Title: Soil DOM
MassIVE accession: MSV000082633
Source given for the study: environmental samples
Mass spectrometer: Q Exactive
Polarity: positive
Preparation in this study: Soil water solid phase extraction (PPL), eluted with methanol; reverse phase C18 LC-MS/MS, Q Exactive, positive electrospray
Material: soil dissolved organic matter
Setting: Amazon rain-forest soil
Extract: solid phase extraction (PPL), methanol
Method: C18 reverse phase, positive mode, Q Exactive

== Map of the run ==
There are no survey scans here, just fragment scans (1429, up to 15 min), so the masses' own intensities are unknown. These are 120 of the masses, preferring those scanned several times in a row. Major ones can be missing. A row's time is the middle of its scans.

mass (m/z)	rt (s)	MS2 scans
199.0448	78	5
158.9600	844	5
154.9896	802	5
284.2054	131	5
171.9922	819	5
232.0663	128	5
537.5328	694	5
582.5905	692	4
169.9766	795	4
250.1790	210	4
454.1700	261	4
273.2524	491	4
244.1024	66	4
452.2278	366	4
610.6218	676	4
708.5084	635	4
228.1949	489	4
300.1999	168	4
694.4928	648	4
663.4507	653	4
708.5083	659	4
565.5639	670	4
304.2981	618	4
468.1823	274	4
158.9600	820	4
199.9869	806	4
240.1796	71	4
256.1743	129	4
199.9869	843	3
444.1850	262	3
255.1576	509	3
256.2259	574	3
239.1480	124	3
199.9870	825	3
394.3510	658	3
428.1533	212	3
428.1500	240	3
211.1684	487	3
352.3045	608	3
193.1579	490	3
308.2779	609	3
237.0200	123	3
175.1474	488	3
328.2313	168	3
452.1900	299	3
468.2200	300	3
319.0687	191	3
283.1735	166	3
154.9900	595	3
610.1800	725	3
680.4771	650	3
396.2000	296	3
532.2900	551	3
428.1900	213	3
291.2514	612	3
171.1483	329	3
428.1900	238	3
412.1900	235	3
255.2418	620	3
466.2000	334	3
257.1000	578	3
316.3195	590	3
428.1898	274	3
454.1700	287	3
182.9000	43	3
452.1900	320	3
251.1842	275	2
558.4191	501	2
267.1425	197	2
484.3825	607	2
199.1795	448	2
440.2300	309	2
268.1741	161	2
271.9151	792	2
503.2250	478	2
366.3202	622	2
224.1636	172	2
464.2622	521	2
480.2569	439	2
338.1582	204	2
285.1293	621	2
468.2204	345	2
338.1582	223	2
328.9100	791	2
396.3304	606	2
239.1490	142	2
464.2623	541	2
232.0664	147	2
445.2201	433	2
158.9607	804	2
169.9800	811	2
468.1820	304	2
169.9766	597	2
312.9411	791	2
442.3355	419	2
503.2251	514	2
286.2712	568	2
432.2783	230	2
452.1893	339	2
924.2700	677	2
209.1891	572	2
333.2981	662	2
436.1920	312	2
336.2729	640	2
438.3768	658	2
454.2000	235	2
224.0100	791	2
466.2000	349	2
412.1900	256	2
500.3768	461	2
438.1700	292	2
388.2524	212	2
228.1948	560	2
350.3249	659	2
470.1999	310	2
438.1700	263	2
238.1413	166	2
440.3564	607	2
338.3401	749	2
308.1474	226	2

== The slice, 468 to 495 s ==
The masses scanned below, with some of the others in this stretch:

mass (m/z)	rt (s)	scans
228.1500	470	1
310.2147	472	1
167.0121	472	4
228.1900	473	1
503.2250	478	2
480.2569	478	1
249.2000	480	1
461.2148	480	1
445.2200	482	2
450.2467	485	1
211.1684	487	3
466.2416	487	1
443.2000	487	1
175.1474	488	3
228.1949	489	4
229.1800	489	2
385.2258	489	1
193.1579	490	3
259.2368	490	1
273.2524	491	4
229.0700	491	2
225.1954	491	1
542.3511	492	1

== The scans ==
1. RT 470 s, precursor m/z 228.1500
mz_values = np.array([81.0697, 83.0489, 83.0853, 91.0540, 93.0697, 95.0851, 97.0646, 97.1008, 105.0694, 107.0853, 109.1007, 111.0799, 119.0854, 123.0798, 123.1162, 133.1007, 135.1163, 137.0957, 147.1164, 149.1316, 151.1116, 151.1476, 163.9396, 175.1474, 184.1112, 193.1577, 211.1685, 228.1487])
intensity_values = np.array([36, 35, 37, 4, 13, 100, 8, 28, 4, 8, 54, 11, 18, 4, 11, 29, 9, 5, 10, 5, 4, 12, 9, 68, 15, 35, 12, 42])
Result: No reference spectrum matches. No formula scored well. Low-mass fragments fit 151.1476 C11H19+, 147.1164 C11H15+, 135.1163 C10H15+, 133.1007 C10H13+, 123.1162 C9H15+, 119.0854 C9H11+, 109.1007 C8H13+, 107.0853 C8H11+, 97.1008 C7H13+, 95.0851 C7H11+, 93.0697 C7H9+, 83.0853 C6H11+, 81.0697 C6H9+.

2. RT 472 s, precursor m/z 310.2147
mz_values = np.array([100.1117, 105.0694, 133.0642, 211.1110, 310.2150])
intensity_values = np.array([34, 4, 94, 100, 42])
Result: Likely formula C21H27NO ([M+H]+, ion C21H28NO+).
Annotated peaks: 100.1117 = C6H14N+; 133.0642 = C9H9O+; 211.1110 = C15H15O+ (loss of C6H13N); 310.2150 = C21H28NO+ (precursor)

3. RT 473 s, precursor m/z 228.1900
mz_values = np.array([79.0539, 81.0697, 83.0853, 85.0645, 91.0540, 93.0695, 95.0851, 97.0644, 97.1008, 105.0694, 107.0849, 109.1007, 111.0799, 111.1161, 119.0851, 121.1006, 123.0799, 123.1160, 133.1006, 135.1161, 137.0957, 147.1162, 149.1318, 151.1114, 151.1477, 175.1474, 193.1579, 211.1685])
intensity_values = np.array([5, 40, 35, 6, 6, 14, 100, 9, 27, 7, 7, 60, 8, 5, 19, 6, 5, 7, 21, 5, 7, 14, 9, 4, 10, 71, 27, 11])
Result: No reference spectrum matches. No formula scored well.

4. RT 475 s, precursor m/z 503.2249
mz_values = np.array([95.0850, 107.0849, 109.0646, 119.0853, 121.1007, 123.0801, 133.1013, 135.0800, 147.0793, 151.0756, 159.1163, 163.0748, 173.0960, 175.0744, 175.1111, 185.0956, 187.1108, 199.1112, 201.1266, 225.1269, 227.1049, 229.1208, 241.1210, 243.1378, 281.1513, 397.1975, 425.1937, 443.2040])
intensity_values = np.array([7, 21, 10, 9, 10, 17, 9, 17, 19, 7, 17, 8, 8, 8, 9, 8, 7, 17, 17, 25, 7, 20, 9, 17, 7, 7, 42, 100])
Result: Composition C27H35O9+; not identified further.
Annotated peaks: 95.0850 = C7H11+; 107.0849 = C8H11+; 109.0646 = C7H9O+; 119.0853 = C9H11+; 121.1007 = C9H13+; 123.0801 = C8H11O+; 133.1013 = C10H13+; 135.0800 = C9H11O+; 147.0793 = C10H11O+; 151.0756 = C9H11O2+; 159.1163 = C12H15+; 163.0748 = C10H11O2+; 173.0960 = C12H13O+; 175.0744 = C11H11O2+; 175.1111 = C12H15O+; 185.0956 = C13H13O+; 187.1108 = C13H15O+; 199.1112 = C14H15O+; 201.1266 = C14H17O+; 225.1269 = C16H17O+; 227.1049 = C15H15O2+; 229.1208 = C15H17O2+; 241.1210 = C16H17O2+; 243.1378 = C16H19O2+; 281.1513 = C19H21O2+; 425.1937 = C25H29O6+ (loss of C2H6O3); 443.2040 = C25H31O7+ (loss of C2H4O2)

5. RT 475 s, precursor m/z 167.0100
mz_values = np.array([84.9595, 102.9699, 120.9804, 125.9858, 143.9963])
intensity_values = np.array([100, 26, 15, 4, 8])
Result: Reads as calcium adduct ion (CaC3H8N2O2Na+).

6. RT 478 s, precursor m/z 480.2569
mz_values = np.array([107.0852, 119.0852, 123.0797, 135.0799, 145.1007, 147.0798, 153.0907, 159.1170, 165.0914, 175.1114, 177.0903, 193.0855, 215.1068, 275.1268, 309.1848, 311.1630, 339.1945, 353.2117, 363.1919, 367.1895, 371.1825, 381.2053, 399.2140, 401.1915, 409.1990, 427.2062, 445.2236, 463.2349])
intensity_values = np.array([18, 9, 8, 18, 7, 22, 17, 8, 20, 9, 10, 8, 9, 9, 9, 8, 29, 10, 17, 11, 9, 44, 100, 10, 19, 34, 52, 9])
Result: Likely formula C25H34O8 ([M+NH4]+, ion C25H38NO8+).
Annotated peaks: 107.0852 = C8H11+; 119.0852 = C9H11+; 123.0797 = C8H11O+; 135.0799 = C9H11O+; 145.1007 = C11H13+; 147.0798 = C10H11O+; 153.0907 = C9H13O2+; 159.1170 = C12H15+; 175.1114 = C12H15O+; 177.0903 = C11H13O2+; 193.0855 = C11H13O3+; 275.1268 = C16H19O4+; 339.1945 = C22H27O3+; 367.1895 = C23H27O4+; 371.1825 = C22H27O5+; 381.2053 = C24H29O4+; 399.2140 = C24H31O5+; 409.1990 = C25H29O5+

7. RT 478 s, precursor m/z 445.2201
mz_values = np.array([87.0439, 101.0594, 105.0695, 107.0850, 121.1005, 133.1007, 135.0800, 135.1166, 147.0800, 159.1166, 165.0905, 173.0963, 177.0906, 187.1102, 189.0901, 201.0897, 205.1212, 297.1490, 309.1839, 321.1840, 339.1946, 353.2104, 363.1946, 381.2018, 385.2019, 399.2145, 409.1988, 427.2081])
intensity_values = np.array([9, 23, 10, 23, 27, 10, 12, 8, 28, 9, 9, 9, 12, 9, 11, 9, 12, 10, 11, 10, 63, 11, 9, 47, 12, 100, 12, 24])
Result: Elutes with scan 6, and together they fit one molecule, C25H34O8, as [M+NH4]+ there and [M+H-H2O]+ here. Without that clue: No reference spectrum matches. No formula scored well. Losses from the precursor: 2 H2O to 409.1988, CH2O2 to 399.2145. Low-mass fragments fit 165.0905 C10H13O2+, 159.1166 C12H15+, 135.1166 C10H15+, 135.0800 C9H11O+, 133.1007 C10H13+, 121.1005 C9H13+, 107.0850 C8H11+, 105.0695 C8H9+, 101.0594 C5H9O2+, 87.0439 C4H7O2+.

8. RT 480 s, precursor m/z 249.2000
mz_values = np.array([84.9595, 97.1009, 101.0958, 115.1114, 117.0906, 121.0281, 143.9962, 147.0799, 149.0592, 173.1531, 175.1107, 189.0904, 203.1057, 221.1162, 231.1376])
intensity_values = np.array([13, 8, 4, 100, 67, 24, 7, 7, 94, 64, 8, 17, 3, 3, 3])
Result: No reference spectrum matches. No formula scored well. Low-mass fragments fit 115.1114 C7H15O+.

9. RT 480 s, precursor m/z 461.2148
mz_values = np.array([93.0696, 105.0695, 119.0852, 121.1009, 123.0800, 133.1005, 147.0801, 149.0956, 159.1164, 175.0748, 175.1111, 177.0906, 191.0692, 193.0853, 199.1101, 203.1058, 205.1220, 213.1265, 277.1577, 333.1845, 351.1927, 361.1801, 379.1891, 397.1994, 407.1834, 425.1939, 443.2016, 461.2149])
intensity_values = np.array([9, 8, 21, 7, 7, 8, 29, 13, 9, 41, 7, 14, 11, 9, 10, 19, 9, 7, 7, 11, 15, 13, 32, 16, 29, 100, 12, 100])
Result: Likely formula C25H32O8 ([M+H]+, ion C25H33O8+).
Annotated peaks: 93.0696 = C7H9+; 105.0695 = C8H9+; 119.0852 = C9H11+; 121.1009 = C9H13+; 123.0800 = C8H11O+; 133.1005 = C10H13+; 147.0801 = C10H11O+; 149.0956 = C10H13O+; 159.1164 = C12H15+; 175.0748 = C11H11O2+; 175.1111 = C12H15O+; 177.0906 = C11H13O2+; 191.0692 = C11H11O3+; 193.0853 = C11H13O3+; 199.1101 = C14H15O+; 203.1058 = C13H15O2+; 205.1220 = C13H17O2+; 213.1265 = C15H17O+; 277.1577 = C20H21O+; 333.1845 = C23H25O2+; 351.1927 = C23H27O3+; 379.1891 = C24H27O4+; 397.1994 = C24H29O5+ (loss of CH2O2 + H2O); 407.1834 = C25H27O5+ (loss of 3 H2O); 425.1939 = C25H29O6+ (loss of 2 H2O); 461.2149 = C25H33O8+ (precursor)

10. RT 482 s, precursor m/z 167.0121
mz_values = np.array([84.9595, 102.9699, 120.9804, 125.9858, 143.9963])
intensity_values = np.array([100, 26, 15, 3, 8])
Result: Reads as inorganic or metal-containing ion.

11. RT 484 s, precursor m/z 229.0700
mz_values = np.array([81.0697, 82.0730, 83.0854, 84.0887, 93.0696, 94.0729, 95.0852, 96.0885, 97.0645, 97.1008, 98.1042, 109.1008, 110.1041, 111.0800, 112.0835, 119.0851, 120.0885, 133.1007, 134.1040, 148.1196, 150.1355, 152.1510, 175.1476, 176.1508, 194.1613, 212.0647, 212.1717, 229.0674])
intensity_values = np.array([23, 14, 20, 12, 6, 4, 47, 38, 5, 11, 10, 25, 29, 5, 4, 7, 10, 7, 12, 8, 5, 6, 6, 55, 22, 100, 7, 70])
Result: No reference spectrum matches. No formula scored well. Low-mass fragments fit 97.0645 C6H9O+, 95.0852 C7H11+, 93.0696 C7H9+, 83.0854 C6H11+, 81.0697 C6H9+.

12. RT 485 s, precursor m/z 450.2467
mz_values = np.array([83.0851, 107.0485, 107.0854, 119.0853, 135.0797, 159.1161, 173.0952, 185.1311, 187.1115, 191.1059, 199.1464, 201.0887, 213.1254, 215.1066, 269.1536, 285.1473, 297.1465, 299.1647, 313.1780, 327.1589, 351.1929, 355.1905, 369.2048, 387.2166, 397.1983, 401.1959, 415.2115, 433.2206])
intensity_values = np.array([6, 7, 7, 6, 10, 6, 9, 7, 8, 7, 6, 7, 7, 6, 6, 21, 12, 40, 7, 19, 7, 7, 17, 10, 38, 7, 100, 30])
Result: Composition C24H36NO7+; not identified further.
Annotated peaks: 83.0851 = C6H11+; 107.0485 = C7H7O+; 107.0854 = C8H11+; 119.0853 = C9H11+; 135.0797 = C9H11O+; 159.1161 = C12H15+; 173.0952 = C12H13O+; 185.1311 = C14H17+; 187.1115 = C13H15O+; 191.1059 = C12H15O2+; 199.1464 = C15H19+; 215.1066 = C14H15O2+; 285.1473 = C18H21O3+; 299.1647 = C22H21N+•; 313.1780 = C20H25O3+; 351.1929 = C23H27O3+; 369.2048 = C23H29O4+; 397.1983 = C24H29O5+ (loss of 2 H2O + NH3); 433.2206 = C24H33O7+ (loss of NH3)

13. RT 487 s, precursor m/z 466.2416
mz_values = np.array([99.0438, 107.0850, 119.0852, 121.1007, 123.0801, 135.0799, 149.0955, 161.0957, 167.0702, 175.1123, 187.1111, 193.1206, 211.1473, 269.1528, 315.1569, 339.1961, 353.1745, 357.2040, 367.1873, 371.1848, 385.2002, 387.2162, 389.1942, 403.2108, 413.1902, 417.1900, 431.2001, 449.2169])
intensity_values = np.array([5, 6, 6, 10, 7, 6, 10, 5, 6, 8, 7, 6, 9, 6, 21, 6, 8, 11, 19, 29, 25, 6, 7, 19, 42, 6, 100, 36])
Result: Likely formula C24H32O8 ([M+NH4]+, ion C24H36NO8+).

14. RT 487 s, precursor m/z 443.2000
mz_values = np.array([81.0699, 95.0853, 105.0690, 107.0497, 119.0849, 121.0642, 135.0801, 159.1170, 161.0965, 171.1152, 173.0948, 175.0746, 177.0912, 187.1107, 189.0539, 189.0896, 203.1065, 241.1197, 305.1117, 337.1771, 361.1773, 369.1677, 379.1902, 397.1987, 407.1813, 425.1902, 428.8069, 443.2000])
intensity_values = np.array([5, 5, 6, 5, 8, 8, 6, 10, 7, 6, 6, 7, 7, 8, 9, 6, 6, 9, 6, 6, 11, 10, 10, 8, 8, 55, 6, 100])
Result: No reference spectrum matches. No formula scored well. Losses from the precursor: H2O to 425.1902. Low-mass fragments fit 135.0801 C9H11O+, 121.0642 C8H9O+, 119.0849 C9H11+, 105.0690 C8H9+, 95.0853 C7H11+, 81.0699 C6H9+.

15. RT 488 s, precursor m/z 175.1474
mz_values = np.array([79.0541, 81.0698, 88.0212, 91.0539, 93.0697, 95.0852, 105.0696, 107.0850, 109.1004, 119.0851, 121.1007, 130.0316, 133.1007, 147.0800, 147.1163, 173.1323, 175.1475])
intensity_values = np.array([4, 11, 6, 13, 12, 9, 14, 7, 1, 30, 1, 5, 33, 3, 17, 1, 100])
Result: Composition C13H19+; not identified further.
Annotated peaks: 79.0541 = C6H7+ (loss of C7H12); 81.0698 = C6H9+ (loss of C7H10); 91.0539 = C7H7+ (loss of C6H12); 93.0697 = C7H9+ (loss of C6H10); 95.0852 = C7H11+ (loss of C6H8); 105.0696 = C8H9+ (loss of C5H10); 107.0850 = C8H11+ (loss of C5H8); 119.0851 = C9H11+ (loss of C4H8); 133.1007 = C10H13+ (loss of C3H6); 147.1163 = C11H15+ (loss of C2H4); 175.1475 = C13H19+ (precursor)

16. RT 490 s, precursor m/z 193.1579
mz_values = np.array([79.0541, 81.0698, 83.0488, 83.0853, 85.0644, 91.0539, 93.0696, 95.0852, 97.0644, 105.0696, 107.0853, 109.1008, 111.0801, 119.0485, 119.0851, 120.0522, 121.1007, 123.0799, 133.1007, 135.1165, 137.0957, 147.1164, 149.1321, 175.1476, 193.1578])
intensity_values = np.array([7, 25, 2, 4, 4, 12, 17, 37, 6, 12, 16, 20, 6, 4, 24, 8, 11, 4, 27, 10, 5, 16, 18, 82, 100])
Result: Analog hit: 12-Hydroxy lauric acid | O=C(O)CCCCCCCCCCCO | [M+H-2H2O]+ | delta +12.0000 | +C. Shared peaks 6, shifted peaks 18. That gives C13H21O+. The link is tentative.
Annotated peaks: 79.0541 = C6H7+; 81.0698 = C6H9+; 83.0488 = C5H7O+; 83.0853 = C6H11+; 85.0644 = C5H9O+; 91.0539 = C7H7+; 93.0696 = C7H9+; 95.0852 = C7H11+ (loss of C6H10O); 97.0644 = C6H9O+ (loss of C7H12); 105.0696 = C8H9+ (loss of C5H12O); 107.0853 = C8H11+ (loss of C5H10O); 109.1008 = C8H13+ (loss of C5H8O); 111.0801 = C7H11O+ (loss of C6H10); 119.0851 = C9H11+ (loss of C4H10O); 121.1007 = C9H13+ (loss of C4H8O); 123.0799 = C8H11O+ (loss of C5H10); 133.1007 = C10H13+ (loss of C3H8O); 135.1165 = C10H15+ (loss of C3H6O); 137.0957 = C9H13O+ (loss of C4H8); 147.1164 = C11H15+ (loss of C2H6O); 149.1321 = C11H17+ (loss of C2H4O); 175.1476 = C13H19+ (loss of H2O); 193.1578 = C13H21O+ (precursor)

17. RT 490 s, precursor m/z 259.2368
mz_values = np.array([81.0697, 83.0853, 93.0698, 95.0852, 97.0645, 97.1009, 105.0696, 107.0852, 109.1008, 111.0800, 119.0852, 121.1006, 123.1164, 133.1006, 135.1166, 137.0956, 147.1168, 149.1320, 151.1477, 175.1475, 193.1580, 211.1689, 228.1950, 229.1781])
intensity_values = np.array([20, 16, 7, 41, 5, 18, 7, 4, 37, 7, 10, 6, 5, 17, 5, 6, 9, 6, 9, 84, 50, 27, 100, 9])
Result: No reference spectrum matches. Tentative formulas, best first: C14H31N2O2+, score 0.12. Losses from the precursor: CH5N to 228.1950. Low-mass fragments fit 97.1009 C7H13+, 83.0853 C6H11+.

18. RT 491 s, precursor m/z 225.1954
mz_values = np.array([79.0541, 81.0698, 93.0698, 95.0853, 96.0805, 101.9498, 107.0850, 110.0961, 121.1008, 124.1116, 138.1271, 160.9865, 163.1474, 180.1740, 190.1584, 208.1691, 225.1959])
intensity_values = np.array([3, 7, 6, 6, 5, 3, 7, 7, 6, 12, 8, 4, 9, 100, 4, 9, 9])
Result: Likely formula C13H24N2O ([M+H]+, ion C13H25N2O+).
Annotated peaks: 81.0698 = C6H9+; 93.0698 = C7H9+; 95.0853 = C7H11+; 96.0805 = C6H10N+; 107.0850 = C8H11+; 110.0961 = C7H12N+; 121.1008 = C9H13+; 124.1116 = C8H14N+; 138.1271 = C9H16N+ (loss of C4H9NO); 163.1474 = C12H19+ (loss of CH6N2O); 180.1740 = C12H22N+ (loss of CH3NO); 190.1584 = C13H20N+ (loss of H2O + NH3); 208.1691 = C13H22NO+ (loss of NH3); 225.1959 = C13H25N2O+ (precursor)

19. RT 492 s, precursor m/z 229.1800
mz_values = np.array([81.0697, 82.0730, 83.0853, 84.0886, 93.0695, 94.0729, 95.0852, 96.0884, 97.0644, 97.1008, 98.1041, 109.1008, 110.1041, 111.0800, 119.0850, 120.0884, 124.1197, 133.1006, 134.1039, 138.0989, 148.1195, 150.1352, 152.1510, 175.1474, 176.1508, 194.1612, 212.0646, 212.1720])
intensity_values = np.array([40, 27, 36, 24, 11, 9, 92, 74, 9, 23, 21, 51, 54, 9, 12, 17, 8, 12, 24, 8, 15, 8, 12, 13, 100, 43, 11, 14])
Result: Likely formula C13H24O3 ([M+H]+, ion C13H25O3+). Some main peaks are unassigned, so the spectrum may be mixed.

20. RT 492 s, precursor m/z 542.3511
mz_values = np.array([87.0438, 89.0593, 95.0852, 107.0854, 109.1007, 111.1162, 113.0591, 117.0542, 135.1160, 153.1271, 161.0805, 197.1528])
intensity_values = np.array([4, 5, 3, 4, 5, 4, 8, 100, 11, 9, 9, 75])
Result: Likely formula C25H48O11 ([M+NH4]+, ion C25H52NO11+).
Annotated peaks: 89.0593 = C4H9O2+; 109.1007 = C8H13+; 111.1162 = C8H15+; 113.0591 = C6H9O2+; 117.0542 = C5H9O3+; 135.1160 = C10H15+; 153.1271 = C10H17O+; 161.0805 = C7H13O4+; 197.1528 = C12H21O2+

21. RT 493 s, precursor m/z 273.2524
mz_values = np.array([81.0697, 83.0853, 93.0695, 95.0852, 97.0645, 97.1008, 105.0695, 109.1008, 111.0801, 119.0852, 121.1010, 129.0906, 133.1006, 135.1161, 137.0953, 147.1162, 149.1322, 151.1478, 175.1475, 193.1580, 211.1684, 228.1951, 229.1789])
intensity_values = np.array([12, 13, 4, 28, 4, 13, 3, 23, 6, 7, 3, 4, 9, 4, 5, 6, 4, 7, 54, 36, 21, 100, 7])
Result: Best ion formula, uncertain: C15H33N2O2+. Another ion of the same compound would help confirm this.
Annotated peaks: 81.0697 = C6H9+; 83.0853 = C6H11+; 95.0852 = C7H11+; 97.1008 = C7H13+; 109.1008 = C8H13+; 111.0801 = C7H11O+; 119.0852 = C9H11+; 133.1006 = C10H13+; 135.1161 = C10H15+; 137.0953 = C9H13O+; 147.1162 = C11H15+; 228.1951 = C13H26NO2+ (loss of C2H7N)

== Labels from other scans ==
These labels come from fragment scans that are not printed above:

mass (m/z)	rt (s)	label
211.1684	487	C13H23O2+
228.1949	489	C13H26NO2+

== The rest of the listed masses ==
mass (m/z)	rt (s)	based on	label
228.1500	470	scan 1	unknown
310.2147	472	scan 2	probably C21H27NO [M+H]+
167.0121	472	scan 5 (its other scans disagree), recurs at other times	probably a calcium adduct ion (perhaps background, or a peak's tail)
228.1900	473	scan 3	unknown
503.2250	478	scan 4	C27H35O9+
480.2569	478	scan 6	probably C25H34O8 [M+NH4]+
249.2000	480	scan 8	unknown
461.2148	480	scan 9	probably C25H32O8 [M+H]+
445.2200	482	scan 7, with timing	probably [M+H-H2O]+ of the molecule that gives 480.2569 (C25H34O8)
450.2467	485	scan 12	C24H36NO7+
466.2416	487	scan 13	probably C24H32O8 [M+NH4]+
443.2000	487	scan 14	unknown
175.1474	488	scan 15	C13H19+
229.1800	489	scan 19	probably C13H24O3 [M+H]+ (the spectrum may be mixed)
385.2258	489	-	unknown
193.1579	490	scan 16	C13H21O+
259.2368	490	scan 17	unknown
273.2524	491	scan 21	tentatively C15H33N2O2+
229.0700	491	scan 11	unknown
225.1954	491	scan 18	probably C13H24N2O [M+H]+
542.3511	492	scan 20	probably C25H48O11 [M+NH4]+

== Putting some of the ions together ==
- At 478 s, 2 masses probably come from one molecule, C25H34O8: 480.2569 [M+NH4]+ and 445.2200 [M+H-H2O]+.